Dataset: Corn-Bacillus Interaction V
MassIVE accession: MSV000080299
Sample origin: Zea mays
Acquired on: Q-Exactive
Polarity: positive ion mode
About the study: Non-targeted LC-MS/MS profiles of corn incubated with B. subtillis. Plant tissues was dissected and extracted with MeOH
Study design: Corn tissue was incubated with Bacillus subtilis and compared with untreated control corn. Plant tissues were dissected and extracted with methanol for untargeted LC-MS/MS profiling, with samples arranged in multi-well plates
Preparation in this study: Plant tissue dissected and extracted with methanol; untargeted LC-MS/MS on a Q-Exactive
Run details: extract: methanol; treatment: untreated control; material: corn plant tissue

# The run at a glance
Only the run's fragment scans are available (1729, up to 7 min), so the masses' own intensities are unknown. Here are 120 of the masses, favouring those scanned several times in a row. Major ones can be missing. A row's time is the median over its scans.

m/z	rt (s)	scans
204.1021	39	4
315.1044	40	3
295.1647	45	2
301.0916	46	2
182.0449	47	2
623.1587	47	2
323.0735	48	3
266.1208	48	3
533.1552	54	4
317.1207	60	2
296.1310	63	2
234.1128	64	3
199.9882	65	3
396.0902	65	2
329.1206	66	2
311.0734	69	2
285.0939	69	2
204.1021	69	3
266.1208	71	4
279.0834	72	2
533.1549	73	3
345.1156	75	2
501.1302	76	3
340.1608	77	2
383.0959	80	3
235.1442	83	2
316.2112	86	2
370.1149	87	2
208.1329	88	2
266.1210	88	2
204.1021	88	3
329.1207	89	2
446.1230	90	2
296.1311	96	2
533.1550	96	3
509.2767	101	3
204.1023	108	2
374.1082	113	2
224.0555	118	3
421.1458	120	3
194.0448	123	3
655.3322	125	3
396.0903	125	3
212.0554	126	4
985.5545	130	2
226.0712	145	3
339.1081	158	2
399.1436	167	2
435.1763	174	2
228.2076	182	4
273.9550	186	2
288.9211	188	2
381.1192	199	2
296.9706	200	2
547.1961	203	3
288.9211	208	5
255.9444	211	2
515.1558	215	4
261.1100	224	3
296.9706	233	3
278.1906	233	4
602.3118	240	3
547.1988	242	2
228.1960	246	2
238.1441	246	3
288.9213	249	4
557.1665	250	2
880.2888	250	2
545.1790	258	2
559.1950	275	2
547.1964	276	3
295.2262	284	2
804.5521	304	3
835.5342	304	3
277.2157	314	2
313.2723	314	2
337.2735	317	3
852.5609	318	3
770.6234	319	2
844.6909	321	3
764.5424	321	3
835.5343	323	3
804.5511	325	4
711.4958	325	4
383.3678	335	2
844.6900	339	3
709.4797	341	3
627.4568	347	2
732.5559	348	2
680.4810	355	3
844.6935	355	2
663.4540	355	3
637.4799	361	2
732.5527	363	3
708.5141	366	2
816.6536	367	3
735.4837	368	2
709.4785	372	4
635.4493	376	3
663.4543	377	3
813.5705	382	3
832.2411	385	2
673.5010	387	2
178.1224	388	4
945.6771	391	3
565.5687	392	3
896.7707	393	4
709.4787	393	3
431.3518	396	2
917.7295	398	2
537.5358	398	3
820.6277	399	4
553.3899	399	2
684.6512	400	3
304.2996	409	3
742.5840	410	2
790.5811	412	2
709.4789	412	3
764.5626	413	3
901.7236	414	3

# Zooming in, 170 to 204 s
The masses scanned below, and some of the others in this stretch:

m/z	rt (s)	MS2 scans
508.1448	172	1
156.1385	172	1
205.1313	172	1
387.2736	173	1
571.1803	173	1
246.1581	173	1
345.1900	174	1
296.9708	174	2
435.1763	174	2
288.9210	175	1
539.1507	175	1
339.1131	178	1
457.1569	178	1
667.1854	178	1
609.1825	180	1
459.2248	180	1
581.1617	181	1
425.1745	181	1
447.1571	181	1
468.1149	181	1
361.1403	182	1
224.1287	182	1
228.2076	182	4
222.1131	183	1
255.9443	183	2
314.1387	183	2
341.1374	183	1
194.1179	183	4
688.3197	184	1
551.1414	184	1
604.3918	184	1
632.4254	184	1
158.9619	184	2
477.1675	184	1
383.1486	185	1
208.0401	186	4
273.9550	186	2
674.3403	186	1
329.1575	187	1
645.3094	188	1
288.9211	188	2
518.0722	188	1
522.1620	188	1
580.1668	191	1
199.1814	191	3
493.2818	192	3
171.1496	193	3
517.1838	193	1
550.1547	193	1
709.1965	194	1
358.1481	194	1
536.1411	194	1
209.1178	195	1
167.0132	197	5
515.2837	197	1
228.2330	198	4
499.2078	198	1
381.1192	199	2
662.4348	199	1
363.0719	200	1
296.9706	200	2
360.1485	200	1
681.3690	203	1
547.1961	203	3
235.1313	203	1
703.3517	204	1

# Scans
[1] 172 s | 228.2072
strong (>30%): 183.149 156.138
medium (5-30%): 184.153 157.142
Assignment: Mass differences fit C2H7N to 183.149. Tentative composition C12H26N3O+. A better scan would help confirm this. Confidence 0.84.

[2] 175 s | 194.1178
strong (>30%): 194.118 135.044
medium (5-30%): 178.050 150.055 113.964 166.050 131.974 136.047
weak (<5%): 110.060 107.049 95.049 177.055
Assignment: Mass differences fit C3H9N to 135.044. Fragments: 150.055 C8H8NO2+, 135.044 C8H7O2+, 110.060 C6H8NO+, 107.049 C7H7O+. Likely formula C11H15NO2 ([M+H]+, ion C11H16NO2+). Confidence 0.73.

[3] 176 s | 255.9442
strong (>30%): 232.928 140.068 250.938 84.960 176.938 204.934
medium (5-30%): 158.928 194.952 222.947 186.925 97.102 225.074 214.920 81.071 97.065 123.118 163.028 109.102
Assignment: Likely inorganic or metal-containing ion. Confidence 0.80.

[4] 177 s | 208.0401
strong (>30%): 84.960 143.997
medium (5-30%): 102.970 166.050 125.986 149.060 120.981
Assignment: Reads as calcium adduct ion (CaC7H10N3O2+). A better scan would help confirm this. Confidence 0.60.

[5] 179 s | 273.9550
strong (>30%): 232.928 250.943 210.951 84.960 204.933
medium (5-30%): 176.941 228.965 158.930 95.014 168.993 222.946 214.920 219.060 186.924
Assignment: Likely inorganic or metal-containing ion. Confidence 0.80.

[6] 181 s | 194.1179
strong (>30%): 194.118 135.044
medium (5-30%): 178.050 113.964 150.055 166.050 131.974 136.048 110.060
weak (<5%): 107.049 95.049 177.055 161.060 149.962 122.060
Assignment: Mass differences fit C3H9N to 135.044. Peaks explained: 150.055 C8H8NO2+, 135.044 C8H7O2+. Likely formula C11H15NO2 ([M+H]+, ion C11H16NO2+). Confidence 0.73.

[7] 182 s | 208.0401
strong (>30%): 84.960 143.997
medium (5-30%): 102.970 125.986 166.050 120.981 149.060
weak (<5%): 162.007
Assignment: Reads as calcium adduct ion (CaC7H10N3O2+). Confidence 0.80.

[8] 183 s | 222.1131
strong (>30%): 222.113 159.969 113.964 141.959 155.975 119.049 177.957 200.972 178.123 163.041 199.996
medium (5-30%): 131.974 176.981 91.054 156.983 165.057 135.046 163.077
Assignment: Mass differences fit CO2 to 178.123. The ion is C12H16NO3+. A better scan would help confirm this. Much of the strong signal is not assigned to this ion.

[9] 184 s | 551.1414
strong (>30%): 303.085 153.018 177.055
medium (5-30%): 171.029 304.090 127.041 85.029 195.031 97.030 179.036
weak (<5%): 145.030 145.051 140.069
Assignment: Assigned ions: 303.085 C16H15O6+, 153.018 C7H5O4+. Likely formula C25H26O14 ([M+H]+, ion C25H27O14+). Confidence 0.96.
Candidates for C25H26O14 [M+H]+, with the chance of each:
- COc1ccc(C2CC(=O)c3c(O)cc(OC4OC(COC(=O)CC(=O)O)C(O)C(O)C4O)cc3O2)cc1O (in silico) (19%)
- something else (81%)

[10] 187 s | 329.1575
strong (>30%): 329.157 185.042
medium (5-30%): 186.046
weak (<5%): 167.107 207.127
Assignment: Peaks explained: 185.042 C6H10NaO5+, 167.107 C10H15O2+. Likely formula C14H26O7 ([M+Na]+, ion C14H26NaO7+). Confidence 0.92.

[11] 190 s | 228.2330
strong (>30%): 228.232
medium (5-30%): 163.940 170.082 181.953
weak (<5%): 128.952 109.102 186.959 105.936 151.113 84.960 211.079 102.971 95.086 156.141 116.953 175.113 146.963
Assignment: Likely inorganic or metal-containing ion. Confidence 0.80.

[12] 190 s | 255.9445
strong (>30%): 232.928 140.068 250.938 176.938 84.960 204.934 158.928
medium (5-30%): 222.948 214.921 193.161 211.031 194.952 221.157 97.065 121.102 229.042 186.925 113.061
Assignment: Likely inorganic or metal-containing ion. Confidence 0.80.

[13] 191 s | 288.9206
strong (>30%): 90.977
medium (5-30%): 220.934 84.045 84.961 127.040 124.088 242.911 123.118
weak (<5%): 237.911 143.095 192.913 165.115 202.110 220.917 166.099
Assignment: Likely inorganic or metal-containing ion. A better scan would help confirm this. Confidence 0.77.

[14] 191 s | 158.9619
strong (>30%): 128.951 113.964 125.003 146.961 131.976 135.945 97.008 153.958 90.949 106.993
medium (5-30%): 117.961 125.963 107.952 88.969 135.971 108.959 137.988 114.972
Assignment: Likely salt cluster ion. Confidence 0.80.

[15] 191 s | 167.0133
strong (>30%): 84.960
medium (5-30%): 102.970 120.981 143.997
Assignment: Likely inorganic or metal-containing ion. Confidence 0.80.

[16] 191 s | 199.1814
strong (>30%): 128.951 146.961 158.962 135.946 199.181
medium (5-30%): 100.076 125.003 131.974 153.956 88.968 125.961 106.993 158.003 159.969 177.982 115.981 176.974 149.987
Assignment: Tentative composition C11H23N2O+. This spectrum alone may not be enough to confirm it. Much of the strong signal is not assigned to this ion.

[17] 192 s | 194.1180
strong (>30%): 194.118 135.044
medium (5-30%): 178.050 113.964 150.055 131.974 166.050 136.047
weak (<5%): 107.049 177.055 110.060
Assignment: Mass differences fit C3H9N to 135.044. Assigned ions: 150.055 C8H8NO2+, 135.044 C8H7O2+, 110.060 C6H8NO+, 107.049 C7H7O+. Likely formula C11H15NO2 ([M+H]+, ion C11H16NO2+). Confidence 0.74.

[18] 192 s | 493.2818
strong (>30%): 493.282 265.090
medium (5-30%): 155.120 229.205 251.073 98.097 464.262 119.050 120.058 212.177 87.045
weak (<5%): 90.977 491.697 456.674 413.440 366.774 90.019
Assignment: Assigned product ions: 212.177 C11H22N3O+, 119.050 C8H7O+, 98.097 C6H12N+. The ion is C28H37N4O4+.

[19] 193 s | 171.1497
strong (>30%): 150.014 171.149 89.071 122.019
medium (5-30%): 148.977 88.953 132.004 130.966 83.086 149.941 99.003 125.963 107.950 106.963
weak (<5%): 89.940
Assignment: Tentative composition C9H19N2O+. This spectrum alone may not be enough to confirm it. Much of the strong signal is not assigned to this ion.

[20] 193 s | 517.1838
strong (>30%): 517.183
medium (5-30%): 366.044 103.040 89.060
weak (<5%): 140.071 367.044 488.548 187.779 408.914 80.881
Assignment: Small ions: 140.071 C7H10NO2+, 89.060 C4H9O2+. Commonly read as 89.060 (polyethylene glycol unit), though other structures fit. Formula: undetermined. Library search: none.

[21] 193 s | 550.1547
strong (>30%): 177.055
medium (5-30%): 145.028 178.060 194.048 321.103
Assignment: Assigned ions: 177.055 C10H9O3+, 145.028 C9H5O2+. The ion is C25H28NO13+. Confidence 0.99. Likely class: Cinnamic acids and derivatives.

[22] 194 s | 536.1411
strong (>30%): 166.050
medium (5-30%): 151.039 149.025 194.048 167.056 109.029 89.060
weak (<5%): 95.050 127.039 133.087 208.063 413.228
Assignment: Formula only (level 4): ion C25H21F2N7O3P+; adduct uncertain.

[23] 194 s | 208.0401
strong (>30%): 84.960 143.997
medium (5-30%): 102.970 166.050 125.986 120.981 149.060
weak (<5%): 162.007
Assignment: Reads as calcium adduct ion (CaC7H10N3O2+). A better scan would help confirm this. Confidence 0.78.

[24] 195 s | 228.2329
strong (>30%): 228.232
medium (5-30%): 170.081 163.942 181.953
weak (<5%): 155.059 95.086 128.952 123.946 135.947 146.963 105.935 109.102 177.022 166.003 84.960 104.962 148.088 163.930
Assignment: Likely inorganic or metal-containing ion. Confidence 0.80.

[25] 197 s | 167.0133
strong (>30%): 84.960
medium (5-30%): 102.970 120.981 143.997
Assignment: Likely inorganic or metal-containing ion. Confidence 0.80.

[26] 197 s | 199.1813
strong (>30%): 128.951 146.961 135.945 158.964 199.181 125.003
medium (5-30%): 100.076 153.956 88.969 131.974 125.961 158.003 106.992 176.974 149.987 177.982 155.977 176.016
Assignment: Tentative composition C11H23N2O+. This spectrum alone may not be enough to confirm it. Much of the strong signal is not assigned to this ion.

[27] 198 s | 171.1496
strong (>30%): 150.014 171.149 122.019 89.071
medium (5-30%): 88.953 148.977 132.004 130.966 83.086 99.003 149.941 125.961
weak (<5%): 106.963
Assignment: Tentative composition C9H19N2O+. This spectrum alone may not be enough to confirm it. Much of the strong signal is not assigned to this ion.

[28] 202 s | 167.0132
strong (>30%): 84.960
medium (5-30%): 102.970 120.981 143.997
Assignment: Likely inorganic or metal-containing ion. Confidence 0.80.

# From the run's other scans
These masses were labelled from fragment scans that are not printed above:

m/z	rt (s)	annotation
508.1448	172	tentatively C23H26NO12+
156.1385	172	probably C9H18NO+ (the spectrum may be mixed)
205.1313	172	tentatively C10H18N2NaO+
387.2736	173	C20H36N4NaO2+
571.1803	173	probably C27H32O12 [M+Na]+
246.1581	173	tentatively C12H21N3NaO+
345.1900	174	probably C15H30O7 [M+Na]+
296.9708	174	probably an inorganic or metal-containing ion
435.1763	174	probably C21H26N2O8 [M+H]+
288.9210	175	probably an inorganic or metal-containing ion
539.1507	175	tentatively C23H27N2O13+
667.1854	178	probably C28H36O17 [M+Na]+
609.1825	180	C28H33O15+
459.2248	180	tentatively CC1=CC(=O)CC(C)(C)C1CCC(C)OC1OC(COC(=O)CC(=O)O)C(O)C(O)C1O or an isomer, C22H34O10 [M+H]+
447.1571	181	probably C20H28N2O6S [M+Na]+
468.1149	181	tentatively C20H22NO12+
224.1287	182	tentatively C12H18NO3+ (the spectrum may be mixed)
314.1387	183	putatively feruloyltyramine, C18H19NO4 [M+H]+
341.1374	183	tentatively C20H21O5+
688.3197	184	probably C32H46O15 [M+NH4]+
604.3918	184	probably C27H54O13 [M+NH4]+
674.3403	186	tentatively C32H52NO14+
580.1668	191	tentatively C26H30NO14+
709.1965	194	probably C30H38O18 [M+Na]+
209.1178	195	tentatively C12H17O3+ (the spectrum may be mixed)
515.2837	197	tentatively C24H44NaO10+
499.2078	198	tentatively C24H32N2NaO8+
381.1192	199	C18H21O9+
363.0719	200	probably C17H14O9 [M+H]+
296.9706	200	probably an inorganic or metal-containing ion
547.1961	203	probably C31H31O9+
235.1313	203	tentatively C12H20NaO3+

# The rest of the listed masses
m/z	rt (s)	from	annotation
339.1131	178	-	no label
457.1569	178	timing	probably [M+Na]+ of the molecule that gives 435.1763 (C21H26N2O8)
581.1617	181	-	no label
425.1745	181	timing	probably [M+H]+ of the molecule that gives 447.1571 (C20H28N2O6S)
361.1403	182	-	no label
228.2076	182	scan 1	tentatively C12H26N3O+
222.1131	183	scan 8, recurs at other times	probably C12H16NO3+ (the spectrum may be mixed) (perhaps background, or a peak's tail)
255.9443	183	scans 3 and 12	probably an inorganic or metal-containing ion
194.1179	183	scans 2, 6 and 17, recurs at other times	probably C11H15NO2 [M+H]+ (perhaps background, or a peak's tail)
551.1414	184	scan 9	probably C25H26O14 [M+H]+
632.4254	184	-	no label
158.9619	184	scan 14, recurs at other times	probably a salt cluster ion (perhaps background, or a peak's tail)
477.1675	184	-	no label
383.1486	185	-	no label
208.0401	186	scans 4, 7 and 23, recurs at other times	probably a calcium adduct ion (perhaps background, or a peak's tail)
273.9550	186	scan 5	probably an inorganic or metal-containing ion
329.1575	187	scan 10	probably C14H26O7 [M+Na]+
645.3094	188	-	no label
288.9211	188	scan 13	probably an inorganic or metal-containing ion
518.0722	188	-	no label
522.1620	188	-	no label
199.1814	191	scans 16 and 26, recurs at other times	tentatively C11H23N2O+ (the spectrum may be mixed) (perhaps background, or a peak's tail)
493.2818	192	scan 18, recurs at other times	probably C28H37N4O4+ (perhaps background, or a peak's tail)
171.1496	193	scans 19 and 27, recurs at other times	tentatively C9H19N2O+ (the spectrum may be mixed) (perhaps background, or a peak's tail)
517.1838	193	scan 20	no label
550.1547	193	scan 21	C25H28NO13+
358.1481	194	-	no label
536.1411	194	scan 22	C25H21F2N7O3P+
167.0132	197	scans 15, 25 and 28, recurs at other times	probably an inorganic or metal-containing ion (perhaps background, or a peak's tail)
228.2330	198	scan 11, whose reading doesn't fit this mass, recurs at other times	no label (perhaps background, or a peak's tail)
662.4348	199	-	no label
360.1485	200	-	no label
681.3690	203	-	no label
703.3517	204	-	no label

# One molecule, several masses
- At 174 s, 2 masses probably come from one molecule, C21H26N2O8: 435.1763 [M+H]+ and 457.1569 [M+Na]+.
- At 181 s, 2 masses probably come from one molecule, C20H28N2O6S: 447.1571 [M+Na]+ and 425.1745 [M+H]+.